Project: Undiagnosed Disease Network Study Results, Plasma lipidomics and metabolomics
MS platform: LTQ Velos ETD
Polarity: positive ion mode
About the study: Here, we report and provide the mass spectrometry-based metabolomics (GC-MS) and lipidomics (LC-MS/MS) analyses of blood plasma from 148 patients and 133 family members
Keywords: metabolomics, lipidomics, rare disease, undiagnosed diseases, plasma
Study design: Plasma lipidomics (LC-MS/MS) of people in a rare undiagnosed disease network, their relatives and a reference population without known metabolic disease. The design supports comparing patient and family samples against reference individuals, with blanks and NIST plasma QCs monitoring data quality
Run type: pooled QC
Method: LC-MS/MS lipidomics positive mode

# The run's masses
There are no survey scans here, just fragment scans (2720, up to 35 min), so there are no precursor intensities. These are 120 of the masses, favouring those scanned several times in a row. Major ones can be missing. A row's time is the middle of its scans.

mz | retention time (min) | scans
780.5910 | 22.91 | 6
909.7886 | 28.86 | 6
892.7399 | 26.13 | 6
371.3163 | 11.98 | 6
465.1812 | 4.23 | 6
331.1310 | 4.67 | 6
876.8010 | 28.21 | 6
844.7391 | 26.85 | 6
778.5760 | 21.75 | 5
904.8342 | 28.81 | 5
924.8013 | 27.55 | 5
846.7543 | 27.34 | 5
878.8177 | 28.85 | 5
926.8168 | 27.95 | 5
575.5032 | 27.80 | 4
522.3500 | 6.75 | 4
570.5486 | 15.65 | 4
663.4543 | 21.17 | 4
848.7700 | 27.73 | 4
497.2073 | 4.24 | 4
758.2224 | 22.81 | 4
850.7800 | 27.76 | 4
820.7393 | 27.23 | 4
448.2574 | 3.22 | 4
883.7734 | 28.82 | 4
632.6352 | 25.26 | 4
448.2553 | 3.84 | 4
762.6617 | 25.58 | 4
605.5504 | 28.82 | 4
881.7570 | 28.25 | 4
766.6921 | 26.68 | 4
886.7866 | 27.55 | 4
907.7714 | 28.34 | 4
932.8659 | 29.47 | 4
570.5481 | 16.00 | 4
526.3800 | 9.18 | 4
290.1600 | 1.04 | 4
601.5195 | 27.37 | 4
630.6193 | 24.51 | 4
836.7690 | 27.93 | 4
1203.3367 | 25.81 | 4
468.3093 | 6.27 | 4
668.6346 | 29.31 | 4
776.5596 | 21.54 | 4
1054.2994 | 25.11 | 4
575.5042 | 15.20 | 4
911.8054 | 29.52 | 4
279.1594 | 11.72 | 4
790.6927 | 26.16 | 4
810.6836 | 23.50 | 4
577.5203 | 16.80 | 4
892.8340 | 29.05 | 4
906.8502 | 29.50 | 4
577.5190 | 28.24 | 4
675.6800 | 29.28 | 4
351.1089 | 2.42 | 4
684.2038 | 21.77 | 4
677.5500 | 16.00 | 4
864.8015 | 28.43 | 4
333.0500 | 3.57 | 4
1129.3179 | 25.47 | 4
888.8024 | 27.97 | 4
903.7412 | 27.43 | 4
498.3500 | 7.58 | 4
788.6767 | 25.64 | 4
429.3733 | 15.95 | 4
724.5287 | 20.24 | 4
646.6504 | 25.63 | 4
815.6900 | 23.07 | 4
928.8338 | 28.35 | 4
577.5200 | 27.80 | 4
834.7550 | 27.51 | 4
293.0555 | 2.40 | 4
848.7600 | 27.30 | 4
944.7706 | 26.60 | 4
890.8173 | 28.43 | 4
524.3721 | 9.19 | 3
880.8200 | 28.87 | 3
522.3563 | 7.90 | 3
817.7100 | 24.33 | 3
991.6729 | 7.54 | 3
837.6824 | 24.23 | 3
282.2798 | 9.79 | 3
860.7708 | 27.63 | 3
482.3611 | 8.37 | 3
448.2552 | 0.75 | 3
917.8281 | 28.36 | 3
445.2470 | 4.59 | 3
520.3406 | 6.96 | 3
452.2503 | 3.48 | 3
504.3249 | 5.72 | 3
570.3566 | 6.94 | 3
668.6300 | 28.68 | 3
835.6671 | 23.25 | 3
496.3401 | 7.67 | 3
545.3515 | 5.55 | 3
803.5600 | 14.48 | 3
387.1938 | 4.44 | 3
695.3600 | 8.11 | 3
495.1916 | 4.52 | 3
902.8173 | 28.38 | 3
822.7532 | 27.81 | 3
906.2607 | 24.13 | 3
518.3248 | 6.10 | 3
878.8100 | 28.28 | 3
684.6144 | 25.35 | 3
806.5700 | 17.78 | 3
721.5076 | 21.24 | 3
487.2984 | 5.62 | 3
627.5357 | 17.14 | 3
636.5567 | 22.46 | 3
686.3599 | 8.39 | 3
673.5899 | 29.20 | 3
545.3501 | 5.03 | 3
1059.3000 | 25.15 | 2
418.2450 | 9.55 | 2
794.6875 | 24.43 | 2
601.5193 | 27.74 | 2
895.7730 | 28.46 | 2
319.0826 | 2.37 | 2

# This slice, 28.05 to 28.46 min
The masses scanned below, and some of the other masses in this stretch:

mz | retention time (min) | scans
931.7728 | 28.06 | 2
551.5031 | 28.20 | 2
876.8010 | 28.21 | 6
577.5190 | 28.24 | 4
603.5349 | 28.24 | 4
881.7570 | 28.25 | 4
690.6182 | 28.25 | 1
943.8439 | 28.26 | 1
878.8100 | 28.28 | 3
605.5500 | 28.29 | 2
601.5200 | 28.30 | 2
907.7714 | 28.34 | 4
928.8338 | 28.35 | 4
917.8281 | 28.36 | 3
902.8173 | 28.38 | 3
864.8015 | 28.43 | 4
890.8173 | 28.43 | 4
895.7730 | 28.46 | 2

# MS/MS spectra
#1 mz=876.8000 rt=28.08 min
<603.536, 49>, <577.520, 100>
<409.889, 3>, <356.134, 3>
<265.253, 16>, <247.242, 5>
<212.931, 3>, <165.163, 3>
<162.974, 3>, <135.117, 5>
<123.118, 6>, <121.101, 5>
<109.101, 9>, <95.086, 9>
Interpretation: triacylglycerol; TG 52:2; C55H102O6; [M+NH4]+.
Fragment ions:
- 95.086 = C7H11+
- 109.101 = C8H13+
- 121.101 = C9H13+
- 123.118 = C9H15+
- 135.117 = C10H15+
- 247.242 = C18H31+
- 265.253 = C18H33O+
- 577.520 = C37H69O4+
- 603.536 = C39H71O4+

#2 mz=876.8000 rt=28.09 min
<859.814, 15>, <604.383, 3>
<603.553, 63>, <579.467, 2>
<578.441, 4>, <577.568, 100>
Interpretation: Composition C55H106NO6+; not identified further. This scan alone may not settle the call.

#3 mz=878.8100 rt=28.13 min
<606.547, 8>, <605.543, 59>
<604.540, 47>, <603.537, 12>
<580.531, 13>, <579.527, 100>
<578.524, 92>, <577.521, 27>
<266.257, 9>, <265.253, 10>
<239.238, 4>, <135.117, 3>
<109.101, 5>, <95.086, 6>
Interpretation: Composition C55H106NO6+; not identified further. The selected precursor is its M+2 isotope peak.

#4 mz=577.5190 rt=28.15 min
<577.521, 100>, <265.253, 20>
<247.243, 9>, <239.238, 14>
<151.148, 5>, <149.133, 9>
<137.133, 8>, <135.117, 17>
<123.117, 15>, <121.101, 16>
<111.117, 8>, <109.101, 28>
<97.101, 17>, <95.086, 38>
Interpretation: Composition C37H69O4+; not identified further. Class: Glycerolipids.
Fragment ions:
- 95.086 = C7H11+
- 97.101 = C7H13+
- 109.101 = C8H13+
- 111.117 = C8H15+
- 121.101 = C9H13+
- 123.117 = C9H15+
- 135.117 = C10H15+
- 137.133 = C10H17+
- 149.133 = C11H17+
- 151.148 = C11H19+
- 239.238 = C16H31O+
- 247.243 = C18H31+
- 265.253 = C18H33O+
- 577.521 = C37H69O4+ precursor

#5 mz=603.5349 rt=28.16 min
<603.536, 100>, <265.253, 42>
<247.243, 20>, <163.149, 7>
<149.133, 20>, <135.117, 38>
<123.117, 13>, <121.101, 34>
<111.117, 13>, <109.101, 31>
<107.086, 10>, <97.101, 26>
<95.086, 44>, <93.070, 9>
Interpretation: Composition C39H71O4+; not identified further. Class: Glycerolipids.
Fragment ions:
- 93.070 = C7H9+
- 95.086 = C7H11+
- 97.101 = C7H13+
- 107.086 = C8H11+
- 109.101 = C8H13+
- 111.117 = C8H15+
- 121.101 = C9H13+
- 123.117 = C9H15+
- 135.117 = C10H15+
- 149.133 = C11H17+
- 163.149 = C12H19+
- 247.243 = C18H31+
- 265.253 = C18H33O+
- 603.536 = C39H71O4+ precursor

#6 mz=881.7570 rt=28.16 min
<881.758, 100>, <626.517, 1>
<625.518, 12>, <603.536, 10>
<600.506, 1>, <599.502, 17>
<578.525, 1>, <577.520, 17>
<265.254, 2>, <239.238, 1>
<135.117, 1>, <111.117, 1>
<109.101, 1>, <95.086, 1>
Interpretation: Comes out with scan 1, and together they fit one molecule, C55H102O6, as [M+NH4]+ there and [M+Na]+ here. The ion is then C55H102NaO6+.
Fragment ions:
- 95.086 = C7H11+
- 265.254 = C18H33O+
- 625.518 = C39H70NaO4+
- 881.758 = C55H102NaO6+ precursor

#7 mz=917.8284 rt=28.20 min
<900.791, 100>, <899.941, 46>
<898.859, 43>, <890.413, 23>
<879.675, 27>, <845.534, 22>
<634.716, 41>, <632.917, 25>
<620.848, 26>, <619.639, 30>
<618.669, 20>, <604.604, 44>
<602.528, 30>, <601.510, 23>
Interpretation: Ion formula probably C57H109N2O6+. Another ion of the same compound would help confirm this.

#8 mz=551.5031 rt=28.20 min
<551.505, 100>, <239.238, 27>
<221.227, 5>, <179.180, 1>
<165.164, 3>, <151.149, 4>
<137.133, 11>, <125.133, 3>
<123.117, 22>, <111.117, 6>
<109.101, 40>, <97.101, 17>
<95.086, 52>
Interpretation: Composition C35H67O4+; not identified further. Class: Glycerolipids.
Fragment ions:
- 95.086 = C7H11+
- 97.101 = C7H13+
- 109.101 = C8H13+
- 111.117 = C8H15+
- 123.117 = C9H15+
- 125.133 = C9H17+
- 137.133 = C10H17+
- 151.149 = C11H19+
- 165.164 = C12H21+
- 221.227 = C16H29+
- 239.238 = C16H31O+
- 551.505 = C35H67O4+ precursor

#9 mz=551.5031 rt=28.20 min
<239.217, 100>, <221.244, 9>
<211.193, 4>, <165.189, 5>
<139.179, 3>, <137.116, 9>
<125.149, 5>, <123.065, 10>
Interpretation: Composition C35H67O4+; not identified further. This scan alone may not settle the call.

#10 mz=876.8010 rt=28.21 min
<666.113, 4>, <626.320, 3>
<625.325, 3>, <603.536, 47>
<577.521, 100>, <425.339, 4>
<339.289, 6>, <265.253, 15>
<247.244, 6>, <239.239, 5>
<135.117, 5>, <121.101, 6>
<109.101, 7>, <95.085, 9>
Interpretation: [M+NH4]+ of TG 52:2, C55H102O6 (rule-based lipid annotation).
Fragment ions:
- 95.085 = C7H11+
- 109.101 = C8H13+
- 121.101 = C9H13+
- 135.117 = C10H15+
- 247.244 = C18H31+
- 265.253 = C18H33O+
- 339.289 = C21H39O3+
- 577.521 = C37H69O4+
- 603.536 = C39H71O4+

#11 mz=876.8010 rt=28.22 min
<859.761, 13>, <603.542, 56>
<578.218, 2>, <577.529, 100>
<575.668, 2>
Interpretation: Composition C55H106NO6+; not identified further. This scan alone may not settle the call.

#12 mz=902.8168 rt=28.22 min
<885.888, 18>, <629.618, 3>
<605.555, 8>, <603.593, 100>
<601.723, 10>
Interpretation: Ion formula probably C57H108NO6+.

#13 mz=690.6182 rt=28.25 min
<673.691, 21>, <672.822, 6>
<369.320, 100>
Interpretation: Ion formula probably C47H80NO2+. This scan alone may not settle the call. Much of the strong signal is not assigned to this ion.

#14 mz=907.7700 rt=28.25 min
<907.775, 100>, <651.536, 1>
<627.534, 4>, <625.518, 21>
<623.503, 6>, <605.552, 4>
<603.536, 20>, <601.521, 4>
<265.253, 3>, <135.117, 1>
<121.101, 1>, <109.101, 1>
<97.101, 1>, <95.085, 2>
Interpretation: C57H104NaO6+; most likely C57H104O6 as [M+Na]+. No structure assigned.
Fragment ions:
- 95.085 = C7H11+
- 97.101 = C7H13+
- 109.101 = C8H13+
- 121.101 = C9H13+
- 135.117 = C10H15+
- 265.253 = C18H33O+
- 601.521 = C39H69O4+
- 605.552 = C39H73O4+
- 623.503 = C39H68NaO4+
- 907.775 = C57H104NaO6+ precursor

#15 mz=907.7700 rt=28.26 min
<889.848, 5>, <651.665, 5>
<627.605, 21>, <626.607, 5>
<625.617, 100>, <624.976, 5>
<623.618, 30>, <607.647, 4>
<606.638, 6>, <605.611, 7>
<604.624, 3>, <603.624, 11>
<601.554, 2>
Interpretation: C57H104NaO6+; most likely C57H104O6 as [M+Na]+. No structure assigned. This scan alone may not settle the call.
Fragment ions:
- 625.617 = C40H81O4+
- 627.605 = C41H80NaO2+
- 651.665 = C43H87O3+

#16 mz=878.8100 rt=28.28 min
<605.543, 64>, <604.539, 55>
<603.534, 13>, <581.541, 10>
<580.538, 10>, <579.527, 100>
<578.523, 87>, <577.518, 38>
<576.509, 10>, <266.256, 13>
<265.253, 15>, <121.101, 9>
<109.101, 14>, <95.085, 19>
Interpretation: Ion formula probably C55H106NO6+. The selected precursor is its M+2 isotope peak.

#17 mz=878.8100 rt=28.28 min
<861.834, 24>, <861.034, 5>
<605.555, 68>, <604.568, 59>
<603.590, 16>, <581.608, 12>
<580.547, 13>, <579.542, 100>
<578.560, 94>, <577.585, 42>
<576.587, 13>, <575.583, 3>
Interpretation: Ion formula probably C55H106NO6+. The selected precursor is its M+2 isotope peak.

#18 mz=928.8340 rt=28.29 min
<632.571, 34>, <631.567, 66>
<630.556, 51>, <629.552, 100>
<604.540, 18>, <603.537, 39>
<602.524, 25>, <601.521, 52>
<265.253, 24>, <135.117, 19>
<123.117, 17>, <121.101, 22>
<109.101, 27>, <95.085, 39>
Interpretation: triacylglycerol; TG 56:4; C59H106O6; [M+NH4]+.
Fragment ions:
- 95.085 = C7H11+
- 109.101 = C8H13+
- 121.101 = C9H13+
- 123.117 = C9H15+
- 135.117 = C10H15+
- 265.253 = C18H33O+
- 601.521 = C39H69O4+
- 603.537 = C39H71O4+
- 629.552 = C41H73O4+
- 631.567 = C41H75O4+

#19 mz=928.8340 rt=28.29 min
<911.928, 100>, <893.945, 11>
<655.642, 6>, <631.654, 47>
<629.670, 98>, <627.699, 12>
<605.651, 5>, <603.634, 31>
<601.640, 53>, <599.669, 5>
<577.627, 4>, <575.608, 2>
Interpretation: Ion formula probably C59H110NO6+. This scan alone may not settle the call.

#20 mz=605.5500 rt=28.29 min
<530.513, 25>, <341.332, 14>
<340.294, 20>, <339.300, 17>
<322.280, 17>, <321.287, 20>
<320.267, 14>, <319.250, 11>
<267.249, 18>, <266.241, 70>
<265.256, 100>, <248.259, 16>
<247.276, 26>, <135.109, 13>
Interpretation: Composition C39H73O4+; not identified further. This scan alone may not settle the call.

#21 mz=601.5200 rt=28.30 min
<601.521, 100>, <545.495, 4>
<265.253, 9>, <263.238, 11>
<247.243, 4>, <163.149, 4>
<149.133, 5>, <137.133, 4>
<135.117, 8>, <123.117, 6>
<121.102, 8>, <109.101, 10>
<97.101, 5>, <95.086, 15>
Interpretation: Ion formula probably C39H69O4+.
Fragment ions:
- 95.086 = C7H11+
- 97.101 = C7H13+
- 109.101 = C8H13+
- 121.102 = C9H13+
- 123.117 = C9H15+
- 135.117 = C10H15+
- 137.133 = C10H17+
- 149.133 = C11H17+
- 163.149 = C12H19+
- 247.243 = C18H31+
- 263.238 = C18H31O+
- 265.253 = C18H33O+
- 545.495 = C36H65O3+ (loss of C3H4O)
- 601.521 = C39H69O4+ precursor

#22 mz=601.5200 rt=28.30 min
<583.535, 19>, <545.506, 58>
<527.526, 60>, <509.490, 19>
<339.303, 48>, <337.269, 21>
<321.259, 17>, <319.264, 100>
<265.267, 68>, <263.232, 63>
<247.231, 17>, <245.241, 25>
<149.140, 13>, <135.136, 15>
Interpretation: Ion formula probably C39H69O4+.

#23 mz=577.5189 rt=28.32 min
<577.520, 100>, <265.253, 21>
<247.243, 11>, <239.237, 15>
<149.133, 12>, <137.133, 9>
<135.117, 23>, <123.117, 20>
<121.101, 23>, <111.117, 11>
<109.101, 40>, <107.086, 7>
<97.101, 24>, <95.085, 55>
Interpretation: Composition C37H69O4+; not identified further.
Fragment ions:
- 95.085 = C7H11+
- 97.101 = C7H13+
- 107.086 = C8H11+
- 109.101 = C8H13+
- 111.117 = C8H15+
- 121.101 = C9H13+
- 123.117 = C9H15+
- 135.117 = C10H15+
- 137.133 = C10H17+
- 149.133 = C11H17+
- 239.237 = C16H31O+
- 247.243 = C18H31+
- 265.253 = C18H33O+
- 577.520 = C37H69O4+ precursor

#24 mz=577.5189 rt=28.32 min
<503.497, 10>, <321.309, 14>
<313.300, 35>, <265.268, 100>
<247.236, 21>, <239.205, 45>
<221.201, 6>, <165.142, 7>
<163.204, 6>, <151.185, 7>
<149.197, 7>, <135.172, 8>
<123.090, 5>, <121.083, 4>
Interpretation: Composition C37H69O4+; not identified further. This scan alone may not settle the call.

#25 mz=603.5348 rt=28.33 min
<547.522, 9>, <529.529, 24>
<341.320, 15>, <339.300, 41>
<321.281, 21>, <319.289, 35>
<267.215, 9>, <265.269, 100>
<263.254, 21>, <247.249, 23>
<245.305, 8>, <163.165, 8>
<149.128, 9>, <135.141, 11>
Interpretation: Ion formula probably C39H71O4+. This scan alone may not settle the call.

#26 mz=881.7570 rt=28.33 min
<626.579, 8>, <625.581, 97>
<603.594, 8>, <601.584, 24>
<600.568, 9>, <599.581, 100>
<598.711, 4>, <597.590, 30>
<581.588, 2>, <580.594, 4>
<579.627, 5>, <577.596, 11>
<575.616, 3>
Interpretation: This mass peaks at the same time as that of scan 1, and the two masses fit one molecule, C55H102O6, as [M+NH4]+ there and [M+Na]+ here. That would make the ion C55H102NaO6+.

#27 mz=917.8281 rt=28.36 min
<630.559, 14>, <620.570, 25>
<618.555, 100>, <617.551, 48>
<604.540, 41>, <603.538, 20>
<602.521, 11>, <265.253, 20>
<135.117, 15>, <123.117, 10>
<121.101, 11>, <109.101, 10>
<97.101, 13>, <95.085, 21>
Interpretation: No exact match. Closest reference: TG 53:3 ([M+NH4]+ 888.8015), shifted by +29.0265 (+CH3N). Likely C57H105NO6, observed as [M+NH4]+. The scaffold is a hypothesis.
Fragment ions:
- 95.085 = C7H11+
- 97.101 = C7H13+
- 109.101 = C8H13+
- 121.101 = C9H13+
- 123.117 = C9H15+
- 135.117 = C10H15+
- 265.253 = C18H33O+
- 603.538 = C39H71O4+
- 617.551 = C40H73O4+

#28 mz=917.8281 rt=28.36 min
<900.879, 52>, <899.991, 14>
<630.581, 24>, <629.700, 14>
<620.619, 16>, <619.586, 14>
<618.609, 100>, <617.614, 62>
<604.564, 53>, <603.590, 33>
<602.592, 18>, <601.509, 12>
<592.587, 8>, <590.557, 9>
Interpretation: Ion formula probably C57H109N2O6+. Another ion of the same compound would help confirm this.

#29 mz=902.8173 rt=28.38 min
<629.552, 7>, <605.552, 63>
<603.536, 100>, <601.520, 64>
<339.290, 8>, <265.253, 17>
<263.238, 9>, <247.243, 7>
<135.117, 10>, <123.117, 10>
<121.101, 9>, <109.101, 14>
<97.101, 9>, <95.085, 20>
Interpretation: Elutes with scan 14, and together they fit one molecule, C57H104O6, as [M+Na]+ there and [M+NH4]+ here. [M+NH4]+ of TG 54:3, C57H104O6 (rule-based lipid annotation).
Fragment ions:
- 95.085 = C7H11+
- 97.101 = C7H13+
- 109.101 = C8H13+
- 121.101 = C9H13+
- 123.117 = C9H15+
- 135.117 = C10H15+
- 247.243 = C18H31+
- 263.238 = C18H31O+
- 265.253 = C18H33O+
- 339.290 = C21H39O3+
- 601.520 = C39H69O4+
- 603.536 = C39H71O4+
- 605.552 = C39H73O4+
- 629.552 = C41H73O4+

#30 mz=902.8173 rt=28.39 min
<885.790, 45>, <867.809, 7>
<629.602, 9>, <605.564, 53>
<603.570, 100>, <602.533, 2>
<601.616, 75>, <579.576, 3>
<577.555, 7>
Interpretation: Comes out with scan 14, and the two masses fit one molecule, C57H104O6, as [M+Na]+ there and [M+NH4]+ here. That would make the ion C57H108NO6+.
Fragment ions:
- 577.555 = C38H73O3+
- 603.570 = C40H75O3+
- 885.790 = C57H105O6+ (loss of NH3)

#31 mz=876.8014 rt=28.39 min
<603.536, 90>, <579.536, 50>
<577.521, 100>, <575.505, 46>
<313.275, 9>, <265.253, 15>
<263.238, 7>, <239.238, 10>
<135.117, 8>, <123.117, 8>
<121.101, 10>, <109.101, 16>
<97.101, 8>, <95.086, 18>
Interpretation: triacylglycerol; TG 52:2; C55H102O6; [M+NH4]+.
Fragment ions:
- 95.086 = C7H11+
- 97.101 = C7H13+
- 109.101 = C8H13+
- 121.101 = C9H13+
- 123.117 = C9H15+
- 135.117 = C10H15+
- 239.238 = C16H31O+
- 263.238 = C18H31O+
- 265.253 = C18H33O+
- 313.275 = C19H37O3+
- 575.505 = C37H67O4+
- 577.521 = C37H69O4+
- 579.536 = C37H71O4+
- 603.536 = C39H71O4+

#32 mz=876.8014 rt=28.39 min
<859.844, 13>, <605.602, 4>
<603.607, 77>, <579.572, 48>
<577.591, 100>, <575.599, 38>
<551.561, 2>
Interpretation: Ion formula probably C55H106NO6+. Class: Glycerolipids. This scan alone may not settle the call.
Fragment ions:
- 577.591 = C39H77O2+
- 579.572 = C38H75O3+
- 603.607 = C41H79O2+

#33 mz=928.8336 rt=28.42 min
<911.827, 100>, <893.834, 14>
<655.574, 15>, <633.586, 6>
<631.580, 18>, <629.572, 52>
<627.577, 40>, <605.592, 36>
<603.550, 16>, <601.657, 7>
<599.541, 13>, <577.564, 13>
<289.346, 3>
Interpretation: Composition C59H110NO6+; not identified further.

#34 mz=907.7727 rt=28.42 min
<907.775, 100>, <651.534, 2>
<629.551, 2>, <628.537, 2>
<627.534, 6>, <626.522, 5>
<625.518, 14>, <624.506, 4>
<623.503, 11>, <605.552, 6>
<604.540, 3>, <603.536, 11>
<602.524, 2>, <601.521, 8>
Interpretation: Elutes with scan 29, and together they fit one molecule, C57H104O6, as [M+NH4]+ there and [M+Na]+ here. That would make the ion C57H104NaO6+.
Fragment ions:
- 605.552 = C39H73O4+
- 623.503 = C39H68NaO4+
- 651.534 = C41H72NaO4+
- 907.775 = C57H104NaO6+ precursor

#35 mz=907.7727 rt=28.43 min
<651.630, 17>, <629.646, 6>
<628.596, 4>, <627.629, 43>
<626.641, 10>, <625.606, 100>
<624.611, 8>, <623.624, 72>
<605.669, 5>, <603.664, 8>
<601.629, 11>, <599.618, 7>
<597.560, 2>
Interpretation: Elutes with scan 29, and the two masses fit one molecule, C57H104O6, as [M+NH4]+ there and [M+Na]+ here. The ion is then C57H104NaO6+.

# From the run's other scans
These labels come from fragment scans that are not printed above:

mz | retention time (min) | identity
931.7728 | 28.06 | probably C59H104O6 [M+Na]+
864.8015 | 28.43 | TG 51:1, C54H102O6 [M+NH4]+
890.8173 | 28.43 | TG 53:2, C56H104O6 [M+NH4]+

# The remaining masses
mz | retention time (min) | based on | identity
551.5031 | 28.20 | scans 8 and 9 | C35H67O4+
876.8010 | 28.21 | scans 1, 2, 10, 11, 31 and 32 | TG 52:2, C55H102O6 [M+NH4]+
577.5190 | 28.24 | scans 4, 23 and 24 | C37H69O4+
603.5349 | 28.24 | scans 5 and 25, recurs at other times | C39H71O4+ (perhaps background, or a peak's tail)
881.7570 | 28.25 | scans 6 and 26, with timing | probably [M+Na]+ of the molecule that gives 876.8010 (TG 52:2)
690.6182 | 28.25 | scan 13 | tentatively C47H80NO2+ (the spectrum may be mixed)
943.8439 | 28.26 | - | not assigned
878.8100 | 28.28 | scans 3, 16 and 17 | perhaps an isotope peak of C55H106NO6+
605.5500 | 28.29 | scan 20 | probably C39H73O4+
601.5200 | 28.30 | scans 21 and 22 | tentatively C39H69O4+
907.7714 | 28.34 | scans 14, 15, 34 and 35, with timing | probably [M+Na]+ of the molecule that gives 902.8173 (TG 54:3)
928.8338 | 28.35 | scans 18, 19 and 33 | TG 56:4, C59H106O6 [M+NH4]+
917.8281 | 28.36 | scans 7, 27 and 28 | probably C57H105NO6 [M+NH4]+
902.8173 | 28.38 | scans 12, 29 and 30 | TG 54:3, C57H104O6 [M+NH4]+
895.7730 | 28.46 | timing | probably [M+Na]+ of the molecule that gives 890.8173 (TG 53:2)

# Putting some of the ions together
- At 28.21 min, 2 masses probably come from one molecule, TG 52:2 (C55H102O6): 876.8010 [M+NH4]+ and 881.7570 [M+Na]+.
- At 28.38 min, 2 masses probably come from one molecule, TG 54:3 (C57H104O6): 902.8173 [M+NH4]+ and 907.7714 [M+Na]+.
- At 28.43 min, 2 masses probably come from one molecule, TG 53:2 (C56H104O6): 890.8173 [M+NH4]+ and 895.7730 [M+Na]+.